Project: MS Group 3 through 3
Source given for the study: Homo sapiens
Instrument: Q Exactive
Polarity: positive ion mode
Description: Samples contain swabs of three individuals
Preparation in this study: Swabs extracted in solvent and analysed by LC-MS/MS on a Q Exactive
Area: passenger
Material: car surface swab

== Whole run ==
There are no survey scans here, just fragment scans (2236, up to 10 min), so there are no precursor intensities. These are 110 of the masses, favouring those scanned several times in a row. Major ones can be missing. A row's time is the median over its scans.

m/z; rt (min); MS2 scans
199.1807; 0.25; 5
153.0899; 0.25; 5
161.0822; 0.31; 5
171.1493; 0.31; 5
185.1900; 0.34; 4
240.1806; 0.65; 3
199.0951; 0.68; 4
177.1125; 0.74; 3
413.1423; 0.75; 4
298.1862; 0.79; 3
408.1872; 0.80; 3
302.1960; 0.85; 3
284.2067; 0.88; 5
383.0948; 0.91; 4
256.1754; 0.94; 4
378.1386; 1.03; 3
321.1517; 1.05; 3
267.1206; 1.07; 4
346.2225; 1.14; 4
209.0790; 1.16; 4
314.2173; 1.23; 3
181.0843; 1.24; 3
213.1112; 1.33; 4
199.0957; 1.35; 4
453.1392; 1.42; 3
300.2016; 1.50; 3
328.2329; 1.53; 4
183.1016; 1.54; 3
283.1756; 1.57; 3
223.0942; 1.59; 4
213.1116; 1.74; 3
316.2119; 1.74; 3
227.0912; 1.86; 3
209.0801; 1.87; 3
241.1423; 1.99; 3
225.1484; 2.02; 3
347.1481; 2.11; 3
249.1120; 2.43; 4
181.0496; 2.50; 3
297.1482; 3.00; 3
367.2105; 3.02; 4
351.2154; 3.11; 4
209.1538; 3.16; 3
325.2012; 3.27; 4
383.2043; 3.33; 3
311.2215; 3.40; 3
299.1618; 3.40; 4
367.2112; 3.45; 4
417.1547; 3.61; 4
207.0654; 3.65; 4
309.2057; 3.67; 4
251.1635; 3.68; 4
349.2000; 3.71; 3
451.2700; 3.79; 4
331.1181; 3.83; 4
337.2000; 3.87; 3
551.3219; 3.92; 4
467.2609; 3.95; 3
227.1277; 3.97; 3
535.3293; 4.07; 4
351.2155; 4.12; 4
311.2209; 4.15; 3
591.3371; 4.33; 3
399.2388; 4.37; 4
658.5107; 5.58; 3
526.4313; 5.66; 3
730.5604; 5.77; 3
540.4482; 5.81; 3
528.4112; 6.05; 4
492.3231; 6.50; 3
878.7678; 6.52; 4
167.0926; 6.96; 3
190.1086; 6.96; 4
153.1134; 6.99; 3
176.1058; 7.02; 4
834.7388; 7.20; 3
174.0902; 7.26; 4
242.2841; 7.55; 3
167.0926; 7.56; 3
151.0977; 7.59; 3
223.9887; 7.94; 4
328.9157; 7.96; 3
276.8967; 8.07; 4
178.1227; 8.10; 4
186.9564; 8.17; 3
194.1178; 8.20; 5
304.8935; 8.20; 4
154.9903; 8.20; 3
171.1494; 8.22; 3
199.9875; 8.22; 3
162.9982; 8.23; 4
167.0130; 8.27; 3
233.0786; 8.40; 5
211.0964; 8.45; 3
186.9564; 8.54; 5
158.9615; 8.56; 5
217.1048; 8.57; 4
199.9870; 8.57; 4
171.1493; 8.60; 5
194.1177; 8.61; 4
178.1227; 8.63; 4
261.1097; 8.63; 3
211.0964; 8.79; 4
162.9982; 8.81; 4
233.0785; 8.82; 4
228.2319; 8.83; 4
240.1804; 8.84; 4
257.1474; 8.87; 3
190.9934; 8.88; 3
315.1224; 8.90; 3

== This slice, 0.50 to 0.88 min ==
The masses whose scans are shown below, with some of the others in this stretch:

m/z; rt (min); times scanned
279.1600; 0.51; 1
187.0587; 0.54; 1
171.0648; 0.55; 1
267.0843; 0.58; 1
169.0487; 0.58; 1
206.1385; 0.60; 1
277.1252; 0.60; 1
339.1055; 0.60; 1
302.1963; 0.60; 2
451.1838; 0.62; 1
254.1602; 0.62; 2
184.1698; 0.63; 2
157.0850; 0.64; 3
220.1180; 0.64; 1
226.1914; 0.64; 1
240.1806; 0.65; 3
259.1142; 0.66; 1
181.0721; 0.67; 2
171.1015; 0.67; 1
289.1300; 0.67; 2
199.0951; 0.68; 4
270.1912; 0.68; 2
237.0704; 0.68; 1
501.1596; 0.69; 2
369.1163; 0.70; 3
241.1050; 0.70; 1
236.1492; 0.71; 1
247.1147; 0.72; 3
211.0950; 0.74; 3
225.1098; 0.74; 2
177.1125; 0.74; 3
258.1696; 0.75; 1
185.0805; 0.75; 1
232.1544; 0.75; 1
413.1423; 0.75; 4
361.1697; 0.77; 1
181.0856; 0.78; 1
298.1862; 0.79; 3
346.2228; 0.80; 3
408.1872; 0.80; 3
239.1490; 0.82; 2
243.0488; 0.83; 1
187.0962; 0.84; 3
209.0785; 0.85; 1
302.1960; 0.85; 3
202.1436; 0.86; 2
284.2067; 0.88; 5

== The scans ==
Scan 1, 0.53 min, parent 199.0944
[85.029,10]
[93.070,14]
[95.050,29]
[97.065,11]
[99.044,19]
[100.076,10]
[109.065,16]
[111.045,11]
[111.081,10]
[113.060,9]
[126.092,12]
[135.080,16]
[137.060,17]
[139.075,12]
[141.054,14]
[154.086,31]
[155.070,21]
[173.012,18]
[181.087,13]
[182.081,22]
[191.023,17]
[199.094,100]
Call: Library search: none. No formula scored well. Low-mass fragments fit 155.070 C8H11O3+, 126.092 C7H12NO+.

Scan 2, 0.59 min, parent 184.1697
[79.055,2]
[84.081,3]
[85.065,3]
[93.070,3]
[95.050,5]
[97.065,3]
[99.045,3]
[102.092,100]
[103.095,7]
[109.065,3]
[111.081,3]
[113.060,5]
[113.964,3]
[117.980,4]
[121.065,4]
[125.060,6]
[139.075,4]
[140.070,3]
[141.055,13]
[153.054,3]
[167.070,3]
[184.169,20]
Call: Ion C11H22NO+, likely [M+H]+ of C11H21NO; structure open. (p = 0.75).
Fragment ions: 95.050 C6H7O+; 102.092 C5H12NO+ loss of C6H10; 184.169 C11H22NO+ precursor

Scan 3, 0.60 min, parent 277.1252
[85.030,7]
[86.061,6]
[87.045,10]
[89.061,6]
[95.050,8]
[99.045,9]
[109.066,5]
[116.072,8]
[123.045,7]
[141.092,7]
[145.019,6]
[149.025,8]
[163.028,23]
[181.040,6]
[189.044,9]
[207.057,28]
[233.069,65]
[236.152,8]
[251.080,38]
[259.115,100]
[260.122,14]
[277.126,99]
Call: Probably not a sample metabolite as such: calcium adduct ion, CaC10H25N2O2S+. (p = 0.53)

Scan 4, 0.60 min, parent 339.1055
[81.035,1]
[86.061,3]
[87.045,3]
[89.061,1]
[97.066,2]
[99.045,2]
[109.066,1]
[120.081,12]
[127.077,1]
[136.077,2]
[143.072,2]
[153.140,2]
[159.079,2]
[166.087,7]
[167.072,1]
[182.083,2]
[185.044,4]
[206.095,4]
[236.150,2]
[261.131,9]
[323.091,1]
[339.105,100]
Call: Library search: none. No formula scored well. Low-mass fragments fit 120.081 C8H10N+, 87.045 C4H7O2+.

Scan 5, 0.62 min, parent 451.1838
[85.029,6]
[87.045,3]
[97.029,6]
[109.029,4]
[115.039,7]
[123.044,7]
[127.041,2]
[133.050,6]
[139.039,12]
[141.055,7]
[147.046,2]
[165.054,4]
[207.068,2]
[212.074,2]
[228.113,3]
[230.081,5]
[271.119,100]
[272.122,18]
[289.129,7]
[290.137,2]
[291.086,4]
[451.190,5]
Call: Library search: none. No formula scored well. Low-mass fragments fit 141.055 C7H9O3+, 139.039 C7H7O3+, 123.044 C7H7O2+, 115.039 C5H7O3+, 97.029 C5H5O2+, 85.029 C4H5O2+.

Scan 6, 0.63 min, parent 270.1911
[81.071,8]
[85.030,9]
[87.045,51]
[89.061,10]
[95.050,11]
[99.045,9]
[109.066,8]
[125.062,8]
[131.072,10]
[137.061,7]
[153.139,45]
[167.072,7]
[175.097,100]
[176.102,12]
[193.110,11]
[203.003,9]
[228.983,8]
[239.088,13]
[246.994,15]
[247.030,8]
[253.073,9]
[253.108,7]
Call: Ion C11H28NO6+, likely [M+NH4]+ of C11H24O6; structure open. A better scan would help confirm this. (p = 0.74).
Fragment ions: 87.045 C4H7O2+; 175.097 C8H15O4+

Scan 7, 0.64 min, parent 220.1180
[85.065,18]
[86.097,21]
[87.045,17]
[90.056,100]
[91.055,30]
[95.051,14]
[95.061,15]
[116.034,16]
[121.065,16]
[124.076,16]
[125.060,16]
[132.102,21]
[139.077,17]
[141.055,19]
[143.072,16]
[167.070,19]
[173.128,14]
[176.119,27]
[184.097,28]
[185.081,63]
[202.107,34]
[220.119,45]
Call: [M+H]+ of C9H17NO5, probably pantothenic acid, CC(C)(CO)C(O)C(=O)NCCC(=O)O. (p = 0.77).
Structure candidates for C9H17NO5 [M+H]+, most likely first: 77% pantothenic acid, CC(C)(CO)C(O)C(=O)NCCC(=O)O; 4% 2-[(2,4-dihydroxy-3,3-dimethylbutanoyl)amino]propanoic acid, CC(NC(=O)C(O)C(C)(C)CO)C(=O)O; 19% not listed
Fragment ions: 85.065 C5H9O+; 86.097 C5H12N+; 87.045 C4H7O2+; 90.056 C3H8NO2+; 91.055 C7H7+; 116.034 C4H6NO3+ (*C(=O)NCCC(=O)O); 121.065 C8H9O+; 124.076 C7H10NO+; 125.060 C7H9O2+; 132.102 C6H14NO2+ loss of C3H4O3; 141.055 C7H9O3+; 167.070 C9H11O3+ loss of 2 H2O + NH3; 184.097 C9H14NO3+ loss of 2 H2O; 185.081 C9H13O4+ loss of H2O + NH3; 202.107 C9H16NO4+ loss of H2O; 220.119 C9H18NO5+ precursor

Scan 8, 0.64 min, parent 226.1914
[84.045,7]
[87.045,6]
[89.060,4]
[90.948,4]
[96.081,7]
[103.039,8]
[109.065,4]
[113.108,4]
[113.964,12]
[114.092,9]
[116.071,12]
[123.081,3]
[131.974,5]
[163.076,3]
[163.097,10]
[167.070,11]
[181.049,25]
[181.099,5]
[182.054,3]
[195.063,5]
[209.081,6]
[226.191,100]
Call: Ion formula probably C12H24N3O+. This spectrum alone may not be enough to confirm it.

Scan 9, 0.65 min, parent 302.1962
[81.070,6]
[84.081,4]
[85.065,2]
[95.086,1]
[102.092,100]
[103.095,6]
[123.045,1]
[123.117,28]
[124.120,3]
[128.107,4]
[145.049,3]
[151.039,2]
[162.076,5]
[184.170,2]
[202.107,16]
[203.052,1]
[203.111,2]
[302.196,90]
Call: [M+H]+ of C15H27NO5; a weak lead is CC1(C)CC(OC(=O)CCC(=O)O)CC(C)(C)N1CCO or something close to it. (p = 0.51).
Fragment ions: 81.070 C6H9+; 102.092 C5H12NO+; 123.117 C9H15+; 162.076 C6H12NO4+; 202.107 C9H16NO4+; 302.196 C15H28NO5+ precursor

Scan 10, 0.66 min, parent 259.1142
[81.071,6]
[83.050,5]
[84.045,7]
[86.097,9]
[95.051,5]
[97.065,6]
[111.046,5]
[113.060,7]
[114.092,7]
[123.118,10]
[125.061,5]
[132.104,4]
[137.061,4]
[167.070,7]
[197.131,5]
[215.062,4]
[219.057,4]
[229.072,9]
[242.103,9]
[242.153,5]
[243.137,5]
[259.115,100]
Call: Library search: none. No formula scored well. Low-mass fragments fit 97.065 C6H9O+.

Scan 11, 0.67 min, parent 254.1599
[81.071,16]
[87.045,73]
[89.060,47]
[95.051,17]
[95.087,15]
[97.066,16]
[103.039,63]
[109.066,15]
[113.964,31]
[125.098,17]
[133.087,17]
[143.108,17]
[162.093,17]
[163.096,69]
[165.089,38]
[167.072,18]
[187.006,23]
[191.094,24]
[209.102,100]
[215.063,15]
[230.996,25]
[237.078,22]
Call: Ion C10H24NO6+, likely [M+NH4]+ of C10H20O6; structure open.

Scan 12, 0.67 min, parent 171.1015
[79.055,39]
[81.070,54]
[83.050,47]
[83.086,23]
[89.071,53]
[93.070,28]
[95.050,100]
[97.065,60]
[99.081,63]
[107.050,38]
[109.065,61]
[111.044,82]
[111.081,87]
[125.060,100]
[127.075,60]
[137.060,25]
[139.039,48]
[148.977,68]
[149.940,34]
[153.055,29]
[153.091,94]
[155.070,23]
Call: Composition C9H15O3+; not identified further. (p = 1.00).
Fragment ions: 79.055 C6H7+ loss of C3H8O3; 81.070 C6H9+ loss of C3H6O3; 83.050 C5H7O+ loss of C4H8O2; 83.086 C6H11+ loss of C3H4O3; 93.070 C7H9+ loss of C2H6O3; 95.050 C6H7O+ loss of C3H8O2; 97.065 C6H9O+ loss of C3H6O2; 99.081 C6H11O+ loss of C3H4O2; 107.050 C7H7O+; 109.065 C7H9O+ loss of C2H6O2; 111.044 C6H7O2+ loss of C3H8O; 111.081 C7H11O+ loss of C2H4O2; 125.060 C7H9O2+ loss of C2H6O; 127.075 C7H11O2+ loss of C2H4O; 137.060 C8H9O2+; 153.091 C9H13O2+ loss of H2O; 155.070 C8H11O3+ loss of CH4

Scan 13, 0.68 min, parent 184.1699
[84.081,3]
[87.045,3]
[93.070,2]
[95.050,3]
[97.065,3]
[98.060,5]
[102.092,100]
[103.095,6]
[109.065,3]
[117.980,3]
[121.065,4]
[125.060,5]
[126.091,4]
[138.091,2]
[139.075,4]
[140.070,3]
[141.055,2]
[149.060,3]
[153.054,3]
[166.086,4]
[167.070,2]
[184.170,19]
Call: Ion C11H22NO+, likely [M+H]+ of C11H21NO; structure open. (p = 0.74).
Fragment ions: 98.060 C5H8NO+ loss of C6H14; 102.092 C5H12NO+ loss of C6H10; 184.170 C11H22NO+ precursor

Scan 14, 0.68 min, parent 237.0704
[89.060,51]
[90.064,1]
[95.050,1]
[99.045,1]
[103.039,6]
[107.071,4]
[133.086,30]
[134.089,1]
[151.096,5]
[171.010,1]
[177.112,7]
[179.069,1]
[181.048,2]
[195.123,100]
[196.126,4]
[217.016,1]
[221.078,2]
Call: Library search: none. No formula scored well. Low-mass fragments fit 103.039 C4H7O3+.

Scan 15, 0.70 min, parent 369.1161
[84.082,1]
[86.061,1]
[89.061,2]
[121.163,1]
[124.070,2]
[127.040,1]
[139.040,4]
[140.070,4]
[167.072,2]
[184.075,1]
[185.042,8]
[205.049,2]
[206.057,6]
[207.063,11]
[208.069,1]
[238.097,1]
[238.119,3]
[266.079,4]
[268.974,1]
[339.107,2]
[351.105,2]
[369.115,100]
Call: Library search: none. No formula scored well. Losses from the precursor: H2O to 351.105, C6H10O5 to 207.063. Low-mass fragments fit 139.040 C7H7O3+, 127.040 C6H7O3+.

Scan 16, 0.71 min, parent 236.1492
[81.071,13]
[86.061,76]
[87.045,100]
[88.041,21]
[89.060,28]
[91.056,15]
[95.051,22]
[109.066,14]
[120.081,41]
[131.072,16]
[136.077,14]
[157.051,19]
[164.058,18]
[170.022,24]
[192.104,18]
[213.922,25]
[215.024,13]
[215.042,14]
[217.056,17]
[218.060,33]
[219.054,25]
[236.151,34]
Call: Ion formula probably C10H22NO5+.

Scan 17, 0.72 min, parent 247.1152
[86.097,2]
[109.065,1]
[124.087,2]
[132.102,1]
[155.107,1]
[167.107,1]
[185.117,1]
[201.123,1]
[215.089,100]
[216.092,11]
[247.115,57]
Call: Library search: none. Formula candidates: C15H19OS+ 0.22. Losses from the precursor: CH4O to 215.089.

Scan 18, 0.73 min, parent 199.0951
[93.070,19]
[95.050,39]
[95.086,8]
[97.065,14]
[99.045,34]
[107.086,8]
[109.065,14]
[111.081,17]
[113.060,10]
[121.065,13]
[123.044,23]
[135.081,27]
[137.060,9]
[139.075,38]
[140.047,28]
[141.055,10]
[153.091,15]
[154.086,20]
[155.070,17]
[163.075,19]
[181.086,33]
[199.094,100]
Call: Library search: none. No formula scored well. Losses from the precursor: H2O to 181.086, 2 H2O to 163.075. Low-mass fragments fit 155.070 C8H11O3+, 141.055 C7H9O3+, 135.081 C9H11O+, 123.044 C7H7O2+, 121.065 C8H9O+, 113.060 C6H9O2+, 111.081 C7H11O+, 109.065 C7H9O+, 107.086 C8H11+, 99.045 C5H7O2+, 97.065 C6H9O+, 95.086 C7H11+, 95.050 C6H7O+, 93.070 C7H9+.

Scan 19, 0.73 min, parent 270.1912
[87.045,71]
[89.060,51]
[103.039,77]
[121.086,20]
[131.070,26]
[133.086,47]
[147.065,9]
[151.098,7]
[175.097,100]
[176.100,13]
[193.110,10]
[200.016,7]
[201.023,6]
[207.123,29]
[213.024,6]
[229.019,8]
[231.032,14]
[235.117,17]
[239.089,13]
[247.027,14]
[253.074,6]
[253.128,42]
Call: Ion C11H28NO6+, likely [M+NH4]+ of C11H24O6; structure open. (p = 0.79).
Fragment ions: 87.045 C4H7O2+; 89.060 C4H9O2+; 103.039 C4H7O3+; 121.086 C5H13O3+; 131.070 C6H11O3+; 147.065 C6H11O4+; 175.097 C8H15O4+; 207.123 C9H19O5+

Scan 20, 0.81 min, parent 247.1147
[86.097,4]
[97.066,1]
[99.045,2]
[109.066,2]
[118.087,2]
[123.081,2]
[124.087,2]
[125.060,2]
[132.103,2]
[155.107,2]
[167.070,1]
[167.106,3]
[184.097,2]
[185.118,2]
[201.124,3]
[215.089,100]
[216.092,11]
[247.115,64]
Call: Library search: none. Formula candidates: C15H19OS+ 0.24. Losses from the precursor: CH4O to 215.089.

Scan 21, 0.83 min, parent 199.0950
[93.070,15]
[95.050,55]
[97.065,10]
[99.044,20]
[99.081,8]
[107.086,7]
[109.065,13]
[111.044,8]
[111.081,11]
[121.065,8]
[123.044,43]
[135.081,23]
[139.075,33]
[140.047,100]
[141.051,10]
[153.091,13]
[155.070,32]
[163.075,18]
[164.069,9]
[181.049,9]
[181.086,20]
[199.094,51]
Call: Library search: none. No formula scored well. Losses from the precursor: H2O to 181.086. Low-mass fragments fit 135.081 C9H11O+, 123.044 C7H7O2+, 121.065 C8H9O+, 111.081 C7H11O+, 111.044 C6H7O2+, 109.065 C7H9O+, 107.086 C8H11+, 99.081 C6H11O+, 99.044 C5H7O2+, 97.065 C6H9O+, 95.050 C6H7O+, 93.070 C7H9+.

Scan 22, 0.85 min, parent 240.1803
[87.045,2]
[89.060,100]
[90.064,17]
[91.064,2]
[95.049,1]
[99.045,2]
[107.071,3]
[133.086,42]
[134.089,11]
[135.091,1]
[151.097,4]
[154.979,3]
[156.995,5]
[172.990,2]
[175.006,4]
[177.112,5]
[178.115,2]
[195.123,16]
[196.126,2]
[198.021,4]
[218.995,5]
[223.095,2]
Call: Ion C10H26NO5+, likely [M+NH4]+ of C10H22O5; structure open. A better scan would help confirm this. (p = 0.76).
Structure candidates for C10H22O5 [M+NH4]+, most likely first: 27% 3,6,9,12-Tetraoxatetradecan-1-ol, CCOCCOCCOCCOCCO; 73% not listed
Fragment ions: 89.060 C4H9O2+; 177.112 C8H17O4+; 195.123 C8H19O5+ loss of C2H7N

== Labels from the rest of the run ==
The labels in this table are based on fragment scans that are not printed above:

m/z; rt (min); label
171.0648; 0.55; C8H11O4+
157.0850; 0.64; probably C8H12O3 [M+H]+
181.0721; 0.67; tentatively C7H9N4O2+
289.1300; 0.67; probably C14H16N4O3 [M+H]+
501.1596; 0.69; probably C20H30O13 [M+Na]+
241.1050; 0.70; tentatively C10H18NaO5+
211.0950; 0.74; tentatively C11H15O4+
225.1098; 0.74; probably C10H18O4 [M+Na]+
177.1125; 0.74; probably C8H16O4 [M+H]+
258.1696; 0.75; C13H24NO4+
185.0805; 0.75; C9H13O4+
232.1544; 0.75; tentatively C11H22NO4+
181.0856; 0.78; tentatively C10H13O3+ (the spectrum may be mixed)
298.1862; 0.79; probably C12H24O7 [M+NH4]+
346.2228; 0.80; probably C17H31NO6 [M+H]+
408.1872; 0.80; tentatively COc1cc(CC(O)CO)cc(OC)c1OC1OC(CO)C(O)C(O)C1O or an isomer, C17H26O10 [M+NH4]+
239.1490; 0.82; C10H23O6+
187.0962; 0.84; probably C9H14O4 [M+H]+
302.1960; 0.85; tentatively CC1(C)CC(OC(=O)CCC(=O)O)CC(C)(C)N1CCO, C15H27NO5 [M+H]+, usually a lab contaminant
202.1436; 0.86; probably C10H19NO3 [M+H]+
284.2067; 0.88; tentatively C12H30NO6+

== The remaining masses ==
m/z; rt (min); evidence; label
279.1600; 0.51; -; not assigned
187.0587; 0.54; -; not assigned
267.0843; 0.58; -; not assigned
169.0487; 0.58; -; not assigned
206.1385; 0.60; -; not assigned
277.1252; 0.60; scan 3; probably a calcium adduct ion
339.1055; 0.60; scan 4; not assigned
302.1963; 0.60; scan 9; tentatively CC1(C)CC(OC(=O)CCC(=O)O)CC(C)(C)N1CCO or an isomer, C15H27NO5 [M+H]+, usually a lab contaminant
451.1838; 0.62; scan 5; not assigned
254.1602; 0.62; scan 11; probably C10H20O6 [M+NH4]+
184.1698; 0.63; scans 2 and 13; probably C11H21NO [M+H]+
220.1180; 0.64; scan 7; likely pantothenic acid, C9H17NO5 [M+H]+
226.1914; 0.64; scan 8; tentatively C12H24N3O+
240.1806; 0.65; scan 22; probably C10H22O5 [M+NH4]+
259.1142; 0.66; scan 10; not assigned
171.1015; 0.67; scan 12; C9H15O3+
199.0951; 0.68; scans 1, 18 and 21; not assigned
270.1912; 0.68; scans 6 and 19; probably C11H24O6 [M+NH4]+
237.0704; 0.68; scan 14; not assigned
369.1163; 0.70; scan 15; not assigned
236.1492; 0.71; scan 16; tentatively C10H22NO5+
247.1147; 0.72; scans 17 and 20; not assigned
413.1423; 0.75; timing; probably [M+Na]+ of the molecule that gives 408.1872 (tentatively COc1cc(CC(O)CO)cc(OC)c1OC1OC(CO)C(O)C(O)C1O or an isomer)
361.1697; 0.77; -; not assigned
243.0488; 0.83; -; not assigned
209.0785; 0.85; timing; probably [M+Na]+ of the molecule that gives 187.0962 (C9H14O4)

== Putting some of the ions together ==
- At 0.80 min, 2 masses probably come from one molecule, tentatively COc1cc(CC(O)CO)cc(OC)c1OC1OC(CO)C(O)C(O)C1O or an isomer (C17H26O10): 408.1872 [M+NH4]+ and 413.1423 [M+Na]+.
- At 0.84 min, 2 masses probably come from one molecule, C9H14O4: 187.0962 [M+H]+ and 209.0785 [M+Na]+.